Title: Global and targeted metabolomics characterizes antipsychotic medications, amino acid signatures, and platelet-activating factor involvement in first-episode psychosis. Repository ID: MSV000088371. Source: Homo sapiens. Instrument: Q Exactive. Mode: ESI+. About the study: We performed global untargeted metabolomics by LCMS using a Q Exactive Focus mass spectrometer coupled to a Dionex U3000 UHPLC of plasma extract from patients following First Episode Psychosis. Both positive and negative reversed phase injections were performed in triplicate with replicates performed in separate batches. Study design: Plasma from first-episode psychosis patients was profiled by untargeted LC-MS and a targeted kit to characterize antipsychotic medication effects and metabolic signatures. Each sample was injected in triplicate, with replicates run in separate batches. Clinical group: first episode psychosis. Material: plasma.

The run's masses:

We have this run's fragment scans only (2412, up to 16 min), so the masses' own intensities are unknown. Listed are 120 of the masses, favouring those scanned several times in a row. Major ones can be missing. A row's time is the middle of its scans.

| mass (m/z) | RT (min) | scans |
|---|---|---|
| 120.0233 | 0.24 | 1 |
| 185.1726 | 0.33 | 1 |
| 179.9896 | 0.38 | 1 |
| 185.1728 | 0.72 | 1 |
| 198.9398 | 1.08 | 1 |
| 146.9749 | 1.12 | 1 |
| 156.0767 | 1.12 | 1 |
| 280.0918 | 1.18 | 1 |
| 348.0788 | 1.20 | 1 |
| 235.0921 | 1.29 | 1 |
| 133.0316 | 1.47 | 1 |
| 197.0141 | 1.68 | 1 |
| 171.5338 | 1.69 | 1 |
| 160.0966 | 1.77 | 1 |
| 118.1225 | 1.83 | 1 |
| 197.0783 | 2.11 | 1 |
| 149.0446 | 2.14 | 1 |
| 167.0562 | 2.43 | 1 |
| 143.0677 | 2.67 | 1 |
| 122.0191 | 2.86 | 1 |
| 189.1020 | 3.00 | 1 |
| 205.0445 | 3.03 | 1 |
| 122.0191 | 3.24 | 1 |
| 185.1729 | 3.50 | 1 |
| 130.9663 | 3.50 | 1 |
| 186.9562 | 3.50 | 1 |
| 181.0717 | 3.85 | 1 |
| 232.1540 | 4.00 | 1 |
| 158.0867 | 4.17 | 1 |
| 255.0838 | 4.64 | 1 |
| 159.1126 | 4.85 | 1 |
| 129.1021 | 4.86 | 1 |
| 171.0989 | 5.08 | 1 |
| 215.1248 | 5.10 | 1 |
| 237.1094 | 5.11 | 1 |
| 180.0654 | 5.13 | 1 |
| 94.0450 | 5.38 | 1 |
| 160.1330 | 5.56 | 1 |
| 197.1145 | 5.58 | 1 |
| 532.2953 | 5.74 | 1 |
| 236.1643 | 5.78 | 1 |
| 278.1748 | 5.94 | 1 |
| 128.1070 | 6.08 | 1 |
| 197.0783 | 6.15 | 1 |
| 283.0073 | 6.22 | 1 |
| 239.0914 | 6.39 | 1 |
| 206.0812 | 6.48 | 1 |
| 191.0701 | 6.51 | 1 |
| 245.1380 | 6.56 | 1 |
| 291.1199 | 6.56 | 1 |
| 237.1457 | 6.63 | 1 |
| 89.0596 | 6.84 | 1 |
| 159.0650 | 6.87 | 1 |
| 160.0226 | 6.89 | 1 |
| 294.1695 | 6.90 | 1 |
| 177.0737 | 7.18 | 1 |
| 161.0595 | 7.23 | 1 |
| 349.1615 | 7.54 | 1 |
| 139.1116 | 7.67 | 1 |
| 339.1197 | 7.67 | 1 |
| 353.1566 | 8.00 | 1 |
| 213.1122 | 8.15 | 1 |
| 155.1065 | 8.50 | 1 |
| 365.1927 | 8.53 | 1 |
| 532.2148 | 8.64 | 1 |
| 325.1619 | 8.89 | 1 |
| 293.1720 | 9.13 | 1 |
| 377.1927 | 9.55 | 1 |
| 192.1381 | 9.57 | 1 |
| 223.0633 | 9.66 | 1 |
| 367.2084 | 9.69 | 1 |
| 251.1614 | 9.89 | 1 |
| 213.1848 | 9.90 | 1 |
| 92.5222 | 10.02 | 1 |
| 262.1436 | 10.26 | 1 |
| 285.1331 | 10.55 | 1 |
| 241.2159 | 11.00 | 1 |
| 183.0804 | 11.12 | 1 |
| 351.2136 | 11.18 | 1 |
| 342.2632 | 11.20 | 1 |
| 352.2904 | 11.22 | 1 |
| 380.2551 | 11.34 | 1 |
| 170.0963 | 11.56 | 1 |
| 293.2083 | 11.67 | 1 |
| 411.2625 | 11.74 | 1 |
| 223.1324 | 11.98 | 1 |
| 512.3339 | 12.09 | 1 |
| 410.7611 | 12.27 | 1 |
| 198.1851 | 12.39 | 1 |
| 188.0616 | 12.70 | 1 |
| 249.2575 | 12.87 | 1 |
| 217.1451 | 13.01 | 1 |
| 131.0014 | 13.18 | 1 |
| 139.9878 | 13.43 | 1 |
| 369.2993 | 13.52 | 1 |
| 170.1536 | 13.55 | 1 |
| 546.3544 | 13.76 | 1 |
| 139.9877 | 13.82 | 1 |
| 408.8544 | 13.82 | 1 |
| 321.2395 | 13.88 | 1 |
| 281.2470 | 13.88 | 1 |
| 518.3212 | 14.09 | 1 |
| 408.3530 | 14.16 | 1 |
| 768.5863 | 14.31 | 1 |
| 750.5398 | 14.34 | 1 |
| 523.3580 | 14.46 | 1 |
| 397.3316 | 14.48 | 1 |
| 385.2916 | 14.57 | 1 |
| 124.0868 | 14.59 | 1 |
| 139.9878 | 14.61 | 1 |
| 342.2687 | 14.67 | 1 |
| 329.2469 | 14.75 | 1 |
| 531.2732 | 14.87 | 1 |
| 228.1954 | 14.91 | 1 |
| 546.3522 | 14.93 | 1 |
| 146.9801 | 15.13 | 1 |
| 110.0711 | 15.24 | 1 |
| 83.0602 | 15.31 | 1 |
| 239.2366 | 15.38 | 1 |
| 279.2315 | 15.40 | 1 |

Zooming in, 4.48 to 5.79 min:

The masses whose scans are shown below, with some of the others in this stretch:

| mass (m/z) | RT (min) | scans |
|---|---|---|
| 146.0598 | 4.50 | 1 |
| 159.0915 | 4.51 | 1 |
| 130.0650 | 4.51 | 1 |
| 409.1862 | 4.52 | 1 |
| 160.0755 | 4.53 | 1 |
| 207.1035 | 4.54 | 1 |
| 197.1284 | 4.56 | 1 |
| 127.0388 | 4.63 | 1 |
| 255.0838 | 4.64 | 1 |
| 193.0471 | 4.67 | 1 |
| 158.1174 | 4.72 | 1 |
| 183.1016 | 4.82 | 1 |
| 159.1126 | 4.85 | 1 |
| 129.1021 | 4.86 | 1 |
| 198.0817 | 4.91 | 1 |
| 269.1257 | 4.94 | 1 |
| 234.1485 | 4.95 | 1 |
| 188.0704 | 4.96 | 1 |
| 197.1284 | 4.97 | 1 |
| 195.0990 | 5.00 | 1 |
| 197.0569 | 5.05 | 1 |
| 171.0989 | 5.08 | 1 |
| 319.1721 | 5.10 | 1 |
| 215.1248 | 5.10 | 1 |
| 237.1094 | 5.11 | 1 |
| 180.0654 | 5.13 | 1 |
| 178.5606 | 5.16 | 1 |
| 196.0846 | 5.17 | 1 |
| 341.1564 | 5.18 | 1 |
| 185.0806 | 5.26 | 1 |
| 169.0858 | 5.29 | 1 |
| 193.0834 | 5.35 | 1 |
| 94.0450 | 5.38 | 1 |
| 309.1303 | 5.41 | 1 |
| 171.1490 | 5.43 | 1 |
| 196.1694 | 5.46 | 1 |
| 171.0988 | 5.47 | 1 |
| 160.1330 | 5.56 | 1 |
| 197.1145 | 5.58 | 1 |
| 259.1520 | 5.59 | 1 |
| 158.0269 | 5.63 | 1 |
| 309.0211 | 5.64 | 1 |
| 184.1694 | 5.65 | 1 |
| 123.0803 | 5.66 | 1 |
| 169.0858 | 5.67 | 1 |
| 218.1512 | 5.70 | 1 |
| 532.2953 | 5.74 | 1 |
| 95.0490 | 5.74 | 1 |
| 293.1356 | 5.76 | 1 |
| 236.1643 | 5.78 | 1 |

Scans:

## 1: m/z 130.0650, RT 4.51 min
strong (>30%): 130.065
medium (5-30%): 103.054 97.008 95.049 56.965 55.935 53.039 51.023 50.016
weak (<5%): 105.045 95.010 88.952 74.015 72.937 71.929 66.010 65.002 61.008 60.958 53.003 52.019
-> Ion formula C9H8N+; adduct and structure open. (p = 0.99).
Assigned peaks: 50.016 C4H2+•; 51.023 C4H3+ loss of C5H5N; 53.039 C4H5+ loss of C5H3N; 103.054 C8H7+ loss of HCN; 130.065 C9H8N+ (precursor)

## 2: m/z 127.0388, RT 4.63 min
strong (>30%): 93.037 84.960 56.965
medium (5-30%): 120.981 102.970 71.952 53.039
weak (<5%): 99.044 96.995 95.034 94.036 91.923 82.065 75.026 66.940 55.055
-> Ion formula probably C6H7O3+. This spectrum alone may not be enough to confirm it. Some main peaks are unassigned, so the spectrum may be mixed.

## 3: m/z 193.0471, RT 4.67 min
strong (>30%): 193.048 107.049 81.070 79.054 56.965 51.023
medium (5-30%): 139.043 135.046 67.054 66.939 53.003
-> Low-mass fragments fit 107.049 C7H7O+, 81.070 C6H9+, 79.054 C6H7+, 67.054 C5H7+, 51.023 C4H3+. No formula scored well. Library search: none.

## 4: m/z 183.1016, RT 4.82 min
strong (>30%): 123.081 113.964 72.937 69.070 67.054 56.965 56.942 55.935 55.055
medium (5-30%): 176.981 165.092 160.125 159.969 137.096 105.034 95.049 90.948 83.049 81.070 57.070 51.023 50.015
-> Ion formula probably C10H15O3+. Some main peaks are unassigned, so the spectrum may be mixed.

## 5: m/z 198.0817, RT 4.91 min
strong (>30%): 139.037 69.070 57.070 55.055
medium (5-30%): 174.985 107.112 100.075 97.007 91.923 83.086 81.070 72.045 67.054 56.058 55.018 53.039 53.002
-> Low-mass fragments fit 57.070 C4H9+. No formula scored well. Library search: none.

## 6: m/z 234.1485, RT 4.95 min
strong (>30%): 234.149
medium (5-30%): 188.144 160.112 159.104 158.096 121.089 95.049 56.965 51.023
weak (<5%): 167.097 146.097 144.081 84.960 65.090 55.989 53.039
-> Ion formula C14H20NO2+; adduct and structure open. (p = 0.99).
Assigned peaks: 51.023 C4H3+ loss of C10H17NO2; 53.039 C4H5+ loss of C10H15NO2; 95.049 C6H7O+ loss of C8H13NO; 121.089 C8H11N+•; 144.081 C10H10N+ loss of C4H10O2; 146.097 C10H12N+ loss of C4H8O2; 158.096 C11H12N+ loss of C3H8O2; 159.104 C11H13N+•; 160.112 C11H14N+ loss of C3H6O2; 188.144 C13H18N+ loss of CH2O2; 234.149 C14H20NO2+ (precursor)

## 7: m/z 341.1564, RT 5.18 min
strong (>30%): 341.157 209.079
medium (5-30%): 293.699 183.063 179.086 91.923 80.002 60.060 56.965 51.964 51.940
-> Ion formula probably C15H26NaO7+. Another ion of the same compound would help confirm this.

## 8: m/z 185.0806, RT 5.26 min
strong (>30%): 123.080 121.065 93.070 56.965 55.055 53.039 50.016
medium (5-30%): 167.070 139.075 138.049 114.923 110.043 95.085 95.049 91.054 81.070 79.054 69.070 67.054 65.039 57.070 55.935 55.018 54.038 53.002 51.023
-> Ion C9H13O4+, likely [M+H]+ of C9H12O4; structure open. (p = 0.89).
Assigned peaks: 50.016 C4H2+•; 51.023 C4H3+ loss of C5H10O4; 53.002 C3HO+ loss of C6H12O3; 53.039 C4H5+ loss of C5H8O4; 55.018 C3H3O+ loss of C6H10O3; 55.055 C4H7+ loss of C5H6O4; 57.070 C4H9+ loss of C5H4O4; 65.039 C5H5+ loss of C4H8O4; 67.054 C5H7+ loss of C4H6O4; 69.070 C5H9+ loss of C4H4O4; 79.054 C6H7+ loss of C3H6O4; 81.070 C6H9+ loss of C3H4O4; 91.054 C7H7+ loss of C2H6O4; 93.070 C7H9+ loss of C2H4O4; 95.049 C6H7O+ loss of C3H6O3; 95.085 C7H11+ loss of C2H2O4; 121.065 C8H9O+ loss of CH2O2 + H2O; 123.080 C8H11O+ loss of CH2O3; 139.075 C8H11O2+ loss of CH2O2; 167.070 C9H11O3+ loss of H2O

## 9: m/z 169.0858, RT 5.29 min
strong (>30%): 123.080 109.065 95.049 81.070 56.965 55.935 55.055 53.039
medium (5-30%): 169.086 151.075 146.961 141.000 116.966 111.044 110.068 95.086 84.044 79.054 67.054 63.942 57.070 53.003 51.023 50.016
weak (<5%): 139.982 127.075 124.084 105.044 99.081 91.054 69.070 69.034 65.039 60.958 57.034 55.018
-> Ion C9H13O3+, likely [M+H]+ of C9H12O3; structure open. (p = 0.86).
Assigned peaks: 50.016 C4H2+•; 51.023 C4H3+ loss of C5H10O3; 53.003 C3HO+ loss of C6H12O2; 53.039 C4H5+ loss of C5H8O3; 55.055 C4H7+ loss of C5H6O3; 57.070 C4H9+ loss of C5H4O3; 67.054 C5H7+ loss of C4H6O3; 69.070 C5H9+ loss of C4H4O3; 79.054 C6H7+ loss of C3H6O3; 81.070 C6H9+ loss of C3H4O3; 95.049 C6H7O+ loss of C3H6O2; 95.086 C7H11+ loss of C2H2O3; 109.065 C7H9O+ loss of C2H4O2; 111.044 C6H7O2+ loss of C3H6O; 123.080 C8H11O+ loss of CH2O2; 151.075 C9H11O2+ loss of H2O; 169.086 C9H13O3+ (precursor)

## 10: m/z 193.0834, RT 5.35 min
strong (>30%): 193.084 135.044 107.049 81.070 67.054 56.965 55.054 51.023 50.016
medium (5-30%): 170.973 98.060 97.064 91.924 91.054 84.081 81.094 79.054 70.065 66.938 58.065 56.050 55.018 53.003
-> Low-mass fragments fit 84.081 C5H10N+, 81.070 C6H9+, 79.054 C6H7+, 70.065 C4H8N+, 67.054 C5H7+, 58.065 C3H8N+, 56.050 C3H6N+, 55.054 C4H7+, 55.018 C3H3O+, 51.023 C4H3+. No formula scored well. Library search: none.

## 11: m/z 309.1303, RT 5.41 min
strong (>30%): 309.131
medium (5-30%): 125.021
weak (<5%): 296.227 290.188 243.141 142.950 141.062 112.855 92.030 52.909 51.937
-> Ion formula probably C14H22NaO6+.

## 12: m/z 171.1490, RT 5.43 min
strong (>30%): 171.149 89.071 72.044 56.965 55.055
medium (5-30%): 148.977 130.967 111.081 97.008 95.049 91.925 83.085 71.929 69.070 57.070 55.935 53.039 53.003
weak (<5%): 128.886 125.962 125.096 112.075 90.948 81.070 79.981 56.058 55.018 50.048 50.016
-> Ion C9H19N2O+, likely [M+H]+ of C9H18N2O; structure open. (p = 0.94).
Assigned peaks: 53.003 C3HO+; 53.039 C4H5+ loss of C5H14N2O; 55.055 C4H7+ loss of C5H12N2O; 57.070 C4H9+ loss of C5H10N2O; 69.070 C5H9+ loss of C4H10N2O; 72.044 C3H6NO+ loss of C6H13N; 81.070 C6H9+ loss of C3H10N2O; 83.085 C6H11+ loss of C3H8N2O; 89.071 C3H9N2O+ loss of C6H10; 111.081 C7H11O+ loss of C2H8N2; 112.075 C6H10NO+ loss of C3H9N; 125.096 C8H13O+ loss of CH6N2; 171.149 C9H19N2O+ (precursor)
Ranked candidates for C9H18N2O [M+H]+: 0.30 3-Cyclohexyl-1,1-dimethylurea, CN(C)C(=O)NC1CCCCC1; 0.03 N,N,4,4,6-pentamethyl-5,6-dihydro-1,3-oxazin-2-amine, CC1CC(C)(C)N=C(N(C)C)O1; 0.67 other

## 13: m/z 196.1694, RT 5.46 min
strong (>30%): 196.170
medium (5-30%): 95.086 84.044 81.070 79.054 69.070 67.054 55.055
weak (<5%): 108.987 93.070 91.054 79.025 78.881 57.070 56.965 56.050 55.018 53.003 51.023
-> Ion C12H22NO+, likely [M+H]+ of C12H21NO; structure open. (p = 0.74).
Assigned peaks: 51.023 C4H3+ loss of C8H19NO; 53.003 C3HO+ loss of C9H21N; 55.018 C3H3O+ loss of C9H19N; 55.055 C4H7+ loss of C8H15NO; 56.050 C3H6N+ loss of C9H16O; 57.070 C4H9+ loss of C8H13NO; 67.054 C5H7+ loss of C7H15NO; 69.070 C5H9+ loss of C7H13NO; 79.054 C6H7+ loss of C6H15NO; 81.070 C6H9+ loss of C6H13NO; 84.044 C4H6NO+ loss of C8H16; 91.054 C7H7+; 93.070 C7H9+ loss of C5H13NO; 95.086 C7H11+ loss of C5H11NO; 196.170 C12H22NO+ (precursor)
Ranked candidates for C12H21NO [M+H]+: 0.16 5-[(E)-oct-1-enyl]pyrrolidin-2-one, CCCCCCC=CC1CCC(=O)N1; 0.84 other

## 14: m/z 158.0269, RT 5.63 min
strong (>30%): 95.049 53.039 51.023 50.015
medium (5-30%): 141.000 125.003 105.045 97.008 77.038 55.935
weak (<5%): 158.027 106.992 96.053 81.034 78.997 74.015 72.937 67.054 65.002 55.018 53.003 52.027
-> Formula C6H7NO2S, ion [M+H]+. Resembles Benzenesulfonamide (NS(=O)(=O)c1ccccc1) but not peak for peak; possibly an isomer.
Assigned peaks: 50.015 C4H2+•; 51.023 C4H3+ loss of C2H5NO2S; 53.039 C4H5+ loss of C2H3NO2S; 55.018 C3H3O+ loss of C3H5NOS; 65.002 C4HO+ loss of C2H7NOS; 67.054 C5H7+ loss of CHNO2S; 77.038 C6H5+ loss of H3NO2S; 81.034 C5H5O+ loss of CH3NOS; 95.049 C6H7O+ loss of HNOS; 158.027 C6H8NO2S+ (precursor)

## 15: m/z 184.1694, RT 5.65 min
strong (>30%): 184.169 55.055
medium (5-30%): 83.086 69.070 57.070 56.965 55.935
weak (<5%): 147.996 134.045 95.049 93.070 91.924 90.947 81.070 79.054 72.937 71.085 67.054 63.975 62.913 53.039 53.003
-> Ion formula C11H22NO+; adduct and structure open. (p = 0.98).
Assigned peaks: 53.003 C3HO+; 53.039 C4H5+ loss of C7H17NO; 55.055 C4H7+ loss of C7H15NO; 57.070 C4H9+ loss of C7H13NO; 67.054 C5H7+ loss of C6H15NO; 69.070 C5H9+ loss of C6H13NO; 71.085 C5H11+ loss of C6H11NO; 79.054 C6H7+; 81.070 C6H9+ loss of C5H13NO; 83.086 C6H11+ loss of C5H11NO; 93.070 C7H9+; 95.049 C6H7O+; 184.169 C11H22NO+ (precursor)

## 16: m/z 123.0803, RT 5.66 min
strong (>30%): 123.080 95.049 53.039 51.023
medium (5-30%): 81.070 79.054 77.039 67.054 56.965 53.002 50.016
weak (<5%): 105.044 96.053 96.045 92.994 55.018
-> Ion formula C8H11O+; adduct and structure open. (p = 1.00).
Assigned peaks: 50.016 C4H2+•; 51.023 C4H3+ loss of C4H8O; 53.002 C3HO+ loss of C5H10; 53.039 C4H5+ loss of C4H6O; 55.018 C3H3O+ loss of C5H8; 67.054 C5H7+ loss of C3H4O; 77.039 C6H5+ loss of C2H6O; 79.054 C6H7+ loss of C2H4O; 81.070 C6H9+ loss of C2H2O; 95.049 C6H7O+ loss of C2H4; 123.080 C8H11O+ (precursor)

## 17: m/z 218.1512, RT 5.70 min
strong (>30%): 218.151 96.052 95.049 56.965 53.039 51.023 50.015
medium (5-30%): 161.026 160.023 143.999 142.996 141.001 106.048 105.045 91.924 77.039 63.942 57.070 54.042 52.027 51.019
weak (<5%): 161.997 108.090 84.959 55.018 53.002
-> Ion formula C12H21NNaO+; adduct and structure open. Another ion of the same compound would help confirm this. (p = 0.96).
Assigned peaks: 50.015 C4H2+•; 51.023 C4H3+ loss of C8H18NNaO; 53.039 C4H5+ loss of C8H16NNaO; 57.070 C4H9+ loss of C8H12NNaO; 77.039 C6H5+; 95.049 C6H7O+ loss of C6H14NNa; 218.151 C12H21NNaO+ (precursor)

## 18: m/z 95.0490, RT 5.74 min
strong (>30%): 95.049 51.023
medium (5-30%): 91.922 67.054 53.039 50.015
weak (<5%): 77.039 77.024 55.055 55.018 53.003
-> Ion formula C6H7O+; adduct and structure open. (p = 1.00). Likely class: Phenols.
Assigned peaks: 50.015 C4H2+•; 51.023 C4H3+ loss of C2H4O; 53.003 C3HO+ loss of C3H6; 53.039 C4H5+ loss of C2H2O; 55.018 C3H3O+ loss of C3H4; 67.054 C5H7+ loss of CO; 77.039 C6H5+ loss of H2O; 95.049 C6H7O+ (precursor)

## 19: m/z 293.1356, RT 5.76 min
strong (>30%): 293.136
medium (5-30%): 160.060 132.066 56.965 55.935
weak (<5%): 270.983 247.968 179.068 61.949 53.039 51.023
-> Low-mass fragments fit 132.066 C5H10NO3+, 53.039 C4H5+, 51.023 C4H3+. No formula scored well. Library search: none.

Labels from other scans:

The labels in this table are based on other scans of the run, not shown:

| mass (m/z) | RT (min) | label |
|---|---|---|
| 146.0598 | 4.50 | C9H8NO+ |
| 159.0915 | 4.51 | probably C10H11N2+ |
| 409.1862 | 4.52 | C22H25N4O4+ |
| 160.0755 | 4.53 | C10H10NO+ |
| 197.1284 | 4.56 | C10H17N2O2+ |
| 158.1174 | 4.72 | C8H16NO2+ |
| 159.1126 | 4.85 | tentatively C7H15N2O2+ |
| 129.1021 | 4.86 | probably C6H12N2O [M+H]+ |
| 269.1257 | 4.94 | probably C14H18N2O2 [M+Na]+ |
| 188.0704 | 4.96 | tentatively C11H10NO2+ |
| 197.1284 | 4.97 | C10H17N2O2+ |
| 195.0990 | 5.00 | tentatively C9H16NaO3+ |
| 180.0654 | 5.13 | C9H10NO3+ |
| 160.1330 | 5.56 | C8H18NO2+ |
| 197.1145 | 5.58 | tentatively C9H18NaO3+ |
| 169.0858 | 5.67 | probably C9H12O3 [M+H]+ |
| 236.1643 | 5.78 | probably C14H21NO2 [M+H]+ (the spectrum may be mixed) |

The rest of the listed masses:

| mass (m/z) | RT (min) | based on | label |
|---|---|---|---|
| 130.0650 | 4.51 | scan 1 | C9H8N+ |
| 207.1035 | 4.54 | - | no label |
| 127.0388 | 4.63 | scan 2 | tentatively C6H7O3+ (the spectrum may be mixed) |
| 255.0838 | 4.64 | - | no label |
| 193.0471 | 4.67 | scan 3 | no label |
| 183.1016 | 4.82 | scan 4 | tentatively C10H15O3+ (the spectrum may be mixed) |
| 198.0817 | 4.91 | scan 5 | no label |
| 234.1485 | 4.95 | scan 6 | C14H20NO2+ |
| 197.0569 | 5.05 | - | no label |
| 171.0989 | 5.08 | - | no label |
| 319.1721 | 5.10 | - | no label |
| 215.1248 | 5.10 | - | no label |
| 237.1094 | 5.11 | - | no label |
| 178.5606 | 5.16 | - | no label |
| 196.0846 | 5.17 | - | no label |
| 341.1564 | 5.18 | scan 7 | tentatively C15H26NaO7+ |
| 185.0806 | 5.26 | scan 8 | probably C9H12O4 [M+H]+ |
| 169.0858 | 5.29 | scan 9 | probably C9H12O3 [M+H]+ |
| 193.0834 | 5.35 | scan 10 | no label |
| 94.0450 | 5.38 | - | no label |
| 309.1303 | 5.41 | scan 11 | tentatively C14H22NaO6+ |
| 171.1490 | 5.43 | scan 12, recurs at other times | probably C9H18N2O [M+H]+ (perhaps background, or a peak's tail) |
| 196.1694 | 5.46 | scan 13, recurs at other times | probably C12H21NO [M+H]+ (perhaps background, or a peak's tail) |
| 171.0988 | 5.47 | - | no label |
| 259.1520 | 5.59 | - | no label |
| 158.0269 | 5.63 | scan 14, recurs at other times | tentatively Benzenesulfonamide or an isomer, C6H7NO2S [M+H]+ (perhaps background, or a peak's tail) |
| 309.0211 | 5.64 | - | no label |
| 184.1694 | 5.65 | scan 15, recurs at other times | C11H22NO+ (perhaps background, or a peak's tail) |
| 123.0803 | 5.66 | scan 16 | C8H11O+ |
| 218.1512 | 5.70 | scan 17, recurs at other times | probably C12H21NNaO+ (perhaps background, or a peak's tail) |
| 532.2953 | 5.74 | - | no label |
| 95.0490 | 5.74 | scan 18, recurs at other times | C6H7O+ (perhaps background, or a peak's tail) |
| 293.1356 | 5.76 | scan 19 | no label |